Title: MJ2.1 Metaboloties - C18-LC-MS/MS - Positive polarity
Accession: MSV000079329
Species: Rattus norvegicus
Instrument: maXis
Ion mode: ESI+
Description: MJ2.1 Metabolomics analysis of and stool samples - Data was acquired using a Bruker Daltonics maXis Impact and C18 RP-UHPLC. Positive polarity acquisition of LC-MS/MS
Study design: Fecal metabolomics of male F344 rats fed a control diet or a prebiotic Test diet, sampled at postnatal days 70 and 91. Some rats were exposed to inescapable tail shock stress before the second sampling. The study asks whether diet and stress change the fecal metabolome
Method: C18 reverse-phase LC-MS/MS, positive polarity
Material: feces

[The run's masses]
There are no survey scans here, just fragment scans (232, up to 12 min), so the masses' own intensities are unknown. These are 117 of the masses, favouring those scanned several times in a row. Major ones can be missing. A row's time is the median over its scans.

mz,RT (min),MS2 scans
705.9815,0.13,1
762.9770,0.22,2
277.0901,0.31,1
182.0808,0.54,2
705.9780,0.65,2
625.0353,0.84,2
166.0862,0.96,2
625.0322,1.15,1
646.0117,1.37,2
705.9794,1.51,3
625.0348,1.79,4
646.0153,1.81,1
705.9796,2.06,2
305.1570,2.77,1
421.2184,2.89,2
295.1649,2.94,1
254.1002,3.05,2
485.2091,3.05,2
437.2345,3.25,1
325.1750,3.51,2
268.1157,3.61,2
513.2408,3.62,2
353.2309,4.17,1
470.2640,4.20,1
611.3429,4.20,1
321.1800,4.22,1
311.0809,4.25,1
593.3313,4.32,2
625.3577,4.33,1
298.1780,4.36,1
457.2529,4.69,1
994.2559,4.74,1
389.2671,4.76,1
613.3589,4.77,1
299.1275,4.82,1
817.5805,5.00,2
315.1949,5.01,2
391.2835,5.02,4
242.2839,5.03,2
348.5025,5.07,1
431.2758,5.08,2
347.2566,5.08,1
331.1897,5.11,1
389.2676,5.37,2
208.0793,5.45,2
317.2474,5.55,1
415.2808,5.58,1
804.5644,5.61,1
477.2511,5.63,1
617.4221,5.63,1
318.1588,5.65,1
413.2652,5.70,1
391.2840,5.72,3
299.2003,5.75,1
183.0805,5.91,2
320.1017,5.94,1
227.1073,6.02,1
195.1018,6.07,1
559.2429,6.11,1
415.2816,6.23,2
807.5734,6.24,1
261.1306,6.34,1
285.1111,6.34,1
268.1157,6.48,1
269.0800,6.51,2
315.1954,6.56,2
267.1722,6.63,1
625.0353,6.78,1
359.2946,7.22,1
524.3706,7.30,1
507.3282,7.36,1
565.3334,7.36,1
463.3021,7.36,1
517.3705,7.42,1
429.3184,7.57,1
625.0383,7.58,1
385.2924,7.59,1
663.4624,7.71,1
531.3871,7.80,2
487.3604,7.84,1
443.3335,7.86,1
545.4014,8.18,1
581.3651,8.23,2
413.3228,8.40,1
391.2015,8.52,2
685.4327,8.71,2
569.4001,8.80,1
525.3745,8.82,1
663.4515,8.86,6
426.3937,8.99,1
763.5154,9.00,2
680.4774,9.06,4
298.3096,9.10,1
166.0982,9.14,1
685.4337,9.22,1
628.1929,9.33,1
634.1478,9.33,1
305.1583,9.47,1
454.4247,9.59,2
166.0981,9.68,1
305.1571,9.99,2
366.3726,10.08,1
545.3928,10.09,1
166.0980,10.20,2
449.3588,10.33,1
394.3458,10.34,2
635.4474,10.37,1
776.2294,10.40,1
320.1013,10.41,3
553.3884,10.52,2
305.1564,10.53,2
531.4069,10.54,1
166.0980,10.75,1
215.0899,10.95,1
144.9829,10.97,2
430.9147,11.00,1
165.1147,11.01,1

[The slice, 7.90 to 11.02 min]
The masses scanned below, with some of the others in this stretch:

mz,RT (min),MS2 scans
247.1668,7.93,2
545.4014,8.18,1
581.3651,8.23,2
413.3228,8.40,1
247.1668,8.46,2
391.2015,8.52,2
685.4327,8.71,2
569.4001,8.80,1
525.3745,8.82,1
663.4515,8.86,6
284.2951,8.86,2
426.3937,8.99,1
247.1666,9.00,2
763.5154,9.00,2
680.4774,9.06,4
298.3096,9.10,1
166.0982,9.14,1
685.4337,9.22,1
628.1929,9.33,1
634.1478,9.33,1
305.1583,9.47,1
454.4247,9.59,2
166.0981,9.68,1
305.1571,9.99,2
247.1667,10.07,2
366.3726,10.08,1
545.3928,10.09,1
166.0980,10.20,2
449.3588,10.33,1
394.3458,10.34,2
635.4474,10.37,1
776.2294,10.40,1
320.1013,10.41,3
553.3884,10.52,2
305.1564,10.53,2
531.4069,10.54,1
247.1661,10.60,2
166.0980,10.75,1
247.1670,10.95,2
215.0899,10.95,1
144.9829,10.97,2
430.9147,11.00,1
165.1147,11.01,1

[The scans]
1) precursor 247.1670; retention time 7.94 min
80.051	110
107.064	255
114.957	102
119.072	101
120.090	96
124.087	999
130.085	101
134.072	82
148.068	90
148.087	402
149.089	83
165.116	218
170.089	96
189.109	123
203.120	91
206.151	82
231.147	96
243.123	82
Tentative composition C12H19N6+. This scan alone may not settle the call.
Annotated peaks: m/z 148.087 C8H10N3+ (C4H9N3 lost); m/z 134.072 C7H8N3+; m/z 124.087 C6H10N3+; m/z 119.072 C8H9N+•

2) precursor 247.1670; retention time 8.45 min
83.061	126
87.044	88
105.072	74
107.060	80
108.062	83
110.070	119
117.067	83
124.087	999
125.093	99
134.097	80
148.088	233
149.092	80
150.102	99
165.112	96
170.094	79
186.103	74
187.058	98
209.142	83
Tentative composition C12H19N6+. This scan alone may not settle the call.
Annotated peaks: m/z 186.103 C11H12N3+ (CH7N3 lost); m/z 150.102 C8H12N3+ (C4H7N3 lost); m/z 134.097 C9H12N+; m/z 124.087 C6H10N3+; m/z 107.060 C6H7N2+; m/z 83.061 C4H7N2+

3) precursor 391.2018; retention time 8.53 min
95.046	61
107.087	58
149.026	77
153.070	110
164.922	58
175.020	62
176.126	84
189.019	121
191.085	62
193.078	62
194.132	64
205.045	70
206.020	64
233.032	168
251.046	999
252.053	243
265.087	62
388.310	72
[M+H]+ of C22H31O4P; probably Isodecyl diphenyl phosphate, CC(C)CCCCCCCOP(=O)(Oc1ccccc1)Oc1ccccc1 or a near isomer.
Structure candidates for C22H31O4P [M+H]+, most likely first: Isodecyl diphenyl phosphate, CC(C)CCCCCCCOP(=O)(Oc1ccccc1)Oc1ccccc1 0.47; 3,7-dimethyloctyl diphenyl phosphate, CC(C)CCCC(C)CCOP(=O)(Oc1ccccc1)Oc1ccccc1 0.10; decyl diphenyl phosphate, CCCCCCCCCCOP(=O)(Oc1ccccc1)Oc1ccccc1 0.05; diphenyl 2-propylheptyl phosphate, CCCCCC(CCC)COP(=O)(Oc1ccccc1)Oc1ccccc1 0.04; none of these 0.34
Annotated peaks: m/z 251.046 C12H12O4P+; m/z 191.085 C15H11+; m/z 153.070 C12H9+

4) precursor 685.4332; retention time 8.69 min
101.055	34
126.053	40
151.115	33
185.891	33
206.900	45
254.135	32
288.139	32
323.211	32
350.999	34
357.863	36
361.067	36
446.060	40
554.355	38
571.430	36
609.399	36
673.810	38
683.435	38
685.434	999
Ion formula C42H63NaO4P+; adduct and structure open. Another ion of the same compound would help confirm this.

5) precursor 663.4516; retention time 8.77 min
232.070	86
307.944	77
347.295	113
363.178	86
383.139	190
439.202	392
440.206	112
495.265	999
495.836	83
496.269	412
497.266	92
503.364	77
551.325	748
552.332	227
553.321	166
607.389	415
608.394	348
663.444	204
Likely Tris(2,4-di-tert-butylphenyl)phosphate, CC(C)(C)c1ccc(OP(=O)(Oc2ccc(C(C)(C)C)cc2C(C)(C)C)Oc2ccc(C(C)(C)C)cc2C(C)(C)C)c(C(C)(C)C)c1 (C42H63O4P, [M+H]+).

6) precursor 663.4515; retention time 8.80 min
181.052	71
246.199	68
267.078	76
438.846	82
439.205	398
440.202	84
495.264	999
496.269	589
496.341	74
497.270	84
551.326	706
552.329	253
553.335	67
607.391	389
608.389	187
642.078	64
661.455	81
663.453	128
Likely Tris(2,4-di-tert-butylphenyl)phosphate, CC(C)(C)c1ccc(OP(=O)(Oc2ccc(C(C)(C)C)cc2C(C)(C)C)Oc2ccc(C(C)(C)C)cc2C(C)(C)C)c(C(C)(C)C)c1 (C42H63O4P, [M+H]+).
Structure candidates for C42H63O4P [M+H]+, most likely first: Tris(2,4-di-tert-butylphenyl)phosphate, CC(C)(C)c1ccc(OP(=O)(Oc2ccc(C(C)(C)C)cc2C(C)(C)C)Oc2ccc(C(C)(C)C)cc2C(C)(C)C)c(C(C)(C)C)c1 0.80; none of these 0.20
Annotated peaks: m/z 663.453 C42H64O4P+ precursor; m/z 607.391 C38H56O4P+ (C4H8 lost); m/z 551.326 C34H48O4P+; m/z 495.264 C30H40O4P+; m/z 439.205 C26H32O4P+; m/z 267.078 C13H16O4P+

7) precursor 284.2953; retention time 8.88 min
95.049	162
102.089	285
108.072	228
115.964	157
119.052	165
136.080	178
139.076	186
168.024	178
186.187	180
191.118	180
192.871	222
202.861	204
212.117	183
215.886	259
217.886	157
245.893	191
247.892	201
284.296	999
Tentative composition C18H38NO+. This scan alone may not settle the call. Some main peaks are unassigned, so the spectrum may be mixed.

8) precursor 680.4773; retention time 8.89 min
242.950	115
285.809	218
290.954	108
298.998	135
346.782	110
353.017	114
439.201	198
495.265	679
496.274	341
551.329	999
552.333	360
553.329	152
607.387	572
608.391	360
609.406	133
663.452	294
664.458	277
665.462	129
Likely Tris(2,4-di-tert-butylphenyl)phosphate, CC(C)(C)c1ccc(OP(=O)(Oc2ccc(C(C)(C)C)cc2C(C)(C)C)Oc2ccc(C(C)(C)C)cc2C(C)(C)C)c(C(C)(C)C)c1 (C42H63O4P, [M+NH4]+).
Structure candidates for C42H63O4P [M+NH4]+, most likely first: Tris(2,4-di-tert-butylphenyl)phosphate, CC(C)(C)c1ccc(OP(=O)(Oc2ccc(C(C)(C)C)cc2C(C)(C)C)Oc2ccc(C(C)(C)C)cc2C(C)(C)C)c(C(C)(C)C)c1 0.75; none of these 0.25
Annotated peaks: m/z 663.452 C42H64O4P+ (NH3 lost); m/z 609.406 C38H58O4P+ (C4H9N lost); m/z 553.329 C33H48NO4P+•; m/z 551.329 C34H48O4P+; m/z 496.274 C30H41O4P+•; m/z 495.265 C30H40O4P+; m/z 439.201 C26H32O4P+

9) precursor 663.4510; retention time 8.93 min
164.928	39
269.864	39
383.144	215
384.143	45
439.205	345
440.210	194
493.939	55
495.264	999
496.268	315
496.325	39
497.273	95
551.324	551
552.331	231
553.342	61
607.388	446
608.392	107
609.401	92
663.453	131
Tentative composition C42H64O4P+. Another ion of the same compound would help confirm this.

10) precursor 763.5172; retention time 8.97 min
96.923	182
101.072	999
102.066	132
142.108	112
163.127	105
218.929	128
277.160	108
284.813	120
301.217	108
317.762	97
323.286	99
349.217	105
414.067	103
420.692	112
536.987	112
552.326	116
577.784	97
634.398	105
Small ions: 142.108 C5H12N5+, 102.066 C3H8N3O+, 101.072 C4H9N2O+.

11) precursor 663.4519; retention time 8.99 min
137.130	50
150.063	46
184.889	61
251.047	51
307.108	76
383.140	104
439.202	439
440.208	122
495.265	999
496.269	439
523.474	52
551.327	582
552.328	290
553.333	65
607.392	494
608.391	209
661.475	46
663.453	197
Likely Tris(2,4-di-tert-butylphenyl)phosphate, CC(C)(C)c1ccc(OP(=O)(Oc2ccc(C(C)(C)C)cc2C(C)(C)C)Oc2ccc(C(C)(C)C)cc2C(C)(C)C)c(C(C)(C)C)c1 (C42H63O4P, [M+H]+). Likely class: Organic phosphoric acids and derivatives.
Structure candidates for C42H63O4P [M+H]+, most likely first: Tris(2,4-di-tert-butylphenyl)phosphate, CC(C)(C)c1ccc(OP(=O)(Oc2ccc(C(C)(C)C)cc2C(C)(C)C)Oc2ccc(C(C)(C)C)cc2C(C)(C)C)c(C(C)(C)C)c1 0.81; none of these 0.19
Annotated peaks: m/z 663.453 C42H64O4P+ precursor; m/z 607.392 C38H56O4P+ (C4H8 lost); m/z 551.327 C34H48O4P+; m/z 495.265 C30H40O4P+; m/z 439.202 C26H32O4P+; m/z 383.140 C22H24O4P+; m/z 307.108 C16H20O4P+; m/z 251.047 C12H12O4P+

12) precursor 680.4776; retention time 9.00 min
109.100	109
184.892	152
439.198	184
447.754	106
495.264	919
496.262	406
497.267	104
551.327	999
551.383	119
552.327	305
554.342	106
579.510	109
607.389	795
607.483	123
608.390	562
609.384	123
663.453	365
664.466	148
Tentative composition C42H67NO4P+. Likely class: Organic phosphoric acids and derivatives.
Annotated peaks: m/z 663.453 C42H64O4P+ (NH3 lost); m/z 607.389 C38H56O4P+ (C4H11N lost); m/z 554.342 C33H49NO4P+; m/z 551.327 C34H48O4P+; m/z 496.262 C29H39NO4P+; m/z 495.264 C30H40O4P+

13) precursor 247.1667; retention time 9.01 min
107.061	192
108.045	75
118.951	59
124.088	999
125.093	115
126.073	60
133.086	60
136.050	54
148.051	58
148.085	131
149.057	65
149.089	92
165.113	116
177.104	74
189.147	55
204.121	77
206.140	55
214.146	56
Ion formula C12H19N6+; adduct and structure open. This scan alone may not settle the call.
Annotated peaks: m/z 206.140 C10H16N5+ (C2H3N lost); m/z 165.113 C8H13N4+ (C4H6N2 lost); m/z 124.088 C6H10N3+; m/z 107.061 C6H7N2+

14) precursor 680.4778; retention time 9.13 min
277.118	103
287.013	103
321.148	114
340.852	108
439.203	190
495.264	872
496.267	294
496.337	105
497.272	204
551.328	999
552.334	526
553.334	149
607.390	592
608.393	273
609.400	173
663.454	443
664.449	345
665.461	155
Tentative composition C42H67NO4P+.
Annotated peaks: m/z 664.449 C41H63NO4P+ (CH4 lost); m/z 663.454 C42H64O4P+ (NH3 lost); m/z 607.390 C38H56O4P+ (C4H11N lost); m/z 552.334 C34H49O4P+•; m/z 551.328 C34H48O4P+; m/z 495.264 C30H40O4P+; m/z 439.203 C26H32O4P+

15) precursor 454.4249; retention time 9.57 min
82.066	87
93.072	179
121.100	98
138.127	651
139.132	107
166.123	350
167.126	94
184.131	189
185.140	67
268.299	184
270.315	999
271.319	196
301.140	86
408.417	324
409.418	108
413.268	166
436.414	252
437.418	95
[M+H]+ of C28H55NO3; a weak lead is 10-(octadecylamino)-10-oxodecanoic acid, CCCCCCCCCCCCCCCCCCNC(=O)CCCCCCCCC(=O)O or something close to it. This scan alone may not settle the call.
Annotated peaks: m/z 436.414 C28H54NO2+ (H2O lost); m/z 270.315 C18H40N+; m/z 268.299 C18H38N+; m/z 166.123 C10H16NO+; m/z 138.127 C9H16N+; m/z 121.100 C9H13+; m/z 82.066 C5H8N+

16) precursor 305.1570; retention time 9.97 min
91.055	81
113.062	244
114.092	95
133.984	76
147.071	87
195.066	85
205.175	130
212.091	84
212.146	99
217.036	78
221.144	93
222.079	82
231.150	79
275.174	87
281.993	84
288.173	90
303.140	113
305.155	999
Small ions: 91.055 C7H7+. Commonly read as 91.055 (benzyl or tropylium), though other structures fit.

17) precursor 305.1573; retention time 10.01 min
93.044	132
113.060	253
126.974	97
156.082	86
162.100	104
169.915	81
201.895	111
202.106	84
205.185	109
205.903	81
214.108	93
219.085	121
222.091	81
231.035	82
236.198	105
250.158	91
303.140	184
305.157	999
Small ions: 113.060 C6H9O2+, 93.044 C5H5N2+.

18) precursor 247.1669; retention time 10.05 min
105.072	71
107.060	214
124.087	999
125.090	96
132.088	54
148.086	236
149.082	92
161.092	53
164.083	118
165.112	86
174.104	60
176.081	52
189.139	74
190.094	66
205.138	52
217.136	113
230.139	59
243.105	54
Tentative composition C12H19N6+. This scan alone may not settle the call.
Annotated peaks: m/z 230.139 C12H16N5+ (NH3 lost); m/z 149.082 C7H9N4+ (C5H10N2 lost); m/z 148.086 C8H10N3+ (C4H9N3 lost); m/z 124.087 C6H10N3+; m/z 107.060 C6H7N2+

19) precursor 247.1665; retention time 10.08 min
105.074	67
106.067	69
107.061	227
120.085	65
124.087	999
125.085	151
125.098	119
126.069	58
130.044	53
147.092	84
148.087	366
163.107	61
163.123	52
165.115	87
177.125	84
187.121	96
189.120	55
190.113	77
Ion formula C12H19N6+; adduct and structure open.
Annotated peaks: m/z 163.123 C10H15N2+ (C2H4N4 lost); m/z 148.087 C8H10N3+ (C4H9N3 lost); m/z 147.092 C9H11N2+; m/z 124.087 C6H10N3+

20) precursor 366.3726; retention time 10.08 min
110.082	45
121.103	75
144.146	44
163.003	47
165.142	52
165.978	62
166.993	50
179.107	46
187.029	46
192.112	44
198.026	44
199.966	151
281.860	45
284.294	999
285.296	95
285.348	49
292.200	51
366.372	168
Ion formula C24H48NO+; adduct and structure open.
Annotated peaks: m/z 366.372 C24H48NO+ precursor; m/z 284.294 C18H38NO+ (C6H10 lost)

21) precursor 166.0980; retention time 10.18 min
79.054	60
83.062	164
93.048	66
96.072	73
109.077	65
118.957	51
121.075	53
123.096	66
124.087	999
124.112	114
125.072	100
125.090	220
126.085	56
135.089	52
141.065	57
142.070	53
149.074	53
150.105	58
Tentative composition C8H12N3O+. This scan alone may not settle the call.
Annotated peaks: m/z 125.072 C6H9N2O+ (C2H3N lost); m/z 124.087 C6H10N3+ (C2H2O lost); m/z 121.075 C7H9N2+ (CH3NO lost); m/z 79.054 C6H7+ (C2H5N3O lost)

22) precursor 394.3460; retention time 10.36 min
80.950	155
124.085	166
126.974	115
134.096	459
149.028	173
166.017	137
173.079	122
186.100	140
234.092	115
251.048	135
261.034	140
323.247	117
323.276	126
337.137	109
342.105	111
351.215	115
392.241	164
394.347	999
Ion formula C28H44N+; adduct and structure open. This scan alone may not settle the call. Some main peaks are unassigned, so the spectrum may be mixed.

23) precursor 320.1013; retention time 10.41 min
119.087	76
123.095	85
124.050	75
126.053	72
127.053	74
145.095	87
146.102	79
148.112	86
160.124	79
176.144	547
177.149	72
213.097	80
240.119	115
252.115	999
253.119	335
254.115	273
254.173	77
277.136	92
Small ions: 124.050 C5H6N3O+.

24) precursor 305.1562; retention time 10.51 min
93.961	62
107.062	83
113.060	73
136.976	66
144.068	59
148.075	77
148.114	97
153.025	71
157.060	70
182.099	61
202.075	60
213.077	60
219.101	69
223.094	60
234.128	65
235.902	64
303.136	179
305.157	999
Small ions: 157.060 C6H9N2O3+, 113.060 C6H9O2+.

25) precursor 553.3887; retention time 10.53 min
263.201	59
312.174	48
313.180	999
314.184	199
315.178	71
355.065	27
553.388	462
Tentative composition C30H58NaO5S+.
Structure candidates for C30H58O5S [M+Na]+, most likely first: Didodecyl 3,3'-sulphinylbispropionate, CCCCCCCCCCCCOC(=O)CC[S+]([O-])CCC(=O)OCCCCCCCCCCCC 0.37; none of these 0.63
Annotated peaks: m/z 553.388 C30H58NaO5S+ precursor; m/z 313.180 C15H30NaO3S+; m/z 263.201 C17H27O2+

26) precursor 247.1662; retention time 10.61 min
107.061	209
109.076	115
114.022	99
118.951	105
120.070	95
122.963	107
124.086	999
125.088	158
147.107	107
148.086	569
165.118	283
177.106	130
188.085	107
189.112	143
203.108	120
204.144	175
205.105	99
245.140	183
Tentative composition C12H19N6+. This scan alone may not settle the call.

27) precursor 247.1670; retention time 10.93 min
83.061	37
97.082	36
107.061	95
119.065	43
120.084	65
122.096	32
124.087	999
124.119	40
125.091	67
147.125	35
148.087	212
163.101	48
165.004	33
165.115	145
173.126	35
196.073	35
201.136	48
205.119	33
Ion formula C12H19N6+; adduct and structure open. This scan alone may not settle the call.
Annotated peaks: m/z 148.087 C8H10N3+ (C4H9N3 lost); m/z 124.087 C6H10N3+; m/z 107.061 C6H7N2+

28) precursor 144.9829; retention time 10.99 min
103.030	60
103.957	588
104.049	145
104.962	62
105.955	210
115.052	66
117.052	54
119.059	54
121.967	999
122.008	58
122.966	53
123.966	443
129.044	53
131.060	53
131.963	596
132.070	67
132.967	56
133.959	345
Likely inorganic or metal-containing ion.

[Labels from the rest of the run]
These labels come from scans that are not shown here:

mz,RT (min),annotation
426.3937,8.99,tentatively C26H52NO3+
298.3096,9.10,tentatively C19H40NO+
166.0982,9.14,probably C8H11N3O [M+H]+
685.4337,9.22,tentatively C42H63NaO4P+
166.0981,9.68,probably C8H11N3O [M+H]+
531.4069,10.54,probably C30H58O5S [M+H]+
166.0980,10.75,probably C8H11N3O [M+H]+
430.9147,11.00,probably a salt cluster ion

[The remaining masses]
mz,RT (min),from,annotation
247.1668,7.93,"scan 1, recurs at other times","tentatively C12H19N6+ (perhaps background, or a peak's tail)"
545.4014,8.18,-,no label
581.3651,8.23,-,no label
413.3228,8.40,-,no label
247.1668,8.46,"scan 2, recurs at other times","tentatively C12H19N6+ (perhaps background, or a peak's tail)"
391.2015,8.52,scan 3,"likely Isodecyl diphenyl phosphate or an isomer, C22H31O4P [M+H]+, usually a lab contaminant"
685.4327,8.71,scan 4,probably C42H63NaO4P+
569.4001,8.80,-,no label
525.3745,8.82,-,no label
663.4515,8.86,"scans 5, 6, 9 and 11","likely Tris(2,4-di-tert-butylphenyl)phosphate, C42H63O4P [M+H]+, usually a lab contaminant"
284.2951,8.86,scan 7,tentatively C18H38NO+ (the spectrum may be mixed)
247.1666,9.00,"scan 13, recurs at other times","probably C12H19N6+ (perhaps background, or a peak's tail)"
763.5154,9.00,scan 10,no label
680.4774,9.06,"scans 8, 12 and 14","likely Tris(2,4-di-tert-butylphenyl)phosphate, C42H63O4P [M+NH4]+, usually a lab contaminant"
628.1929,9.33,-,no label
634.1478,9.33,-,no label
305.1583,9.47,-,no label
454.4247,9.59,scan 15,"tentatively 10-(octadecylamino)-10-oxodecanoic acid or an isomer, C28H55NO3 [M+H]+, usually a lab contaminant"
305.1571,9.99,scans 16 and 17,no label
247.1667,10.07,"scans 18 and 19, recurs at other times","tentatively C12H19N6+ (perhaps background, or a peak's tail)"
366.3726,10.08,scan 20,C24H48NO+
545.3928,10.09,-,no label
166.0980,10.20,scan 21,tentatively C8H12N3O+
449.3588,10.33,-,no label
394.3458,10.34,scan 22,probably C28H44N+ (the spectrum may be mixed)
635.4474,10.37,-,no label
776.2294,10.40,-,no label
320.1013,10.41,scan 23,no label
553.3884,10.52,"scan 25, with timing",probably [M+Na]+ of the molecule that gives 531.4069 (C30H58O5S)
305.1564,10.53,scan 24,no label
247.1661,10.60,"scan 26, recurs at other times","tentatively C12H19N6+ (perhaps background, or a peak's tail)"
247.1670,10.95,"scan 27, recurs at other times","probably C12H19N6+ (perhaps background, or a peak's tail)"
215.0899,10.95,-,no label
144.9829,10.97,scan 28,probably an inorganic or metal-containing ion
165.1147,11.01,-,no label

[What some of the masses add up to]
- At 10.54 min, 2 masses probably come from one molecule, C30H58O5S: 531.4069 [M+H]+ and 553.3884 [M+Na]+.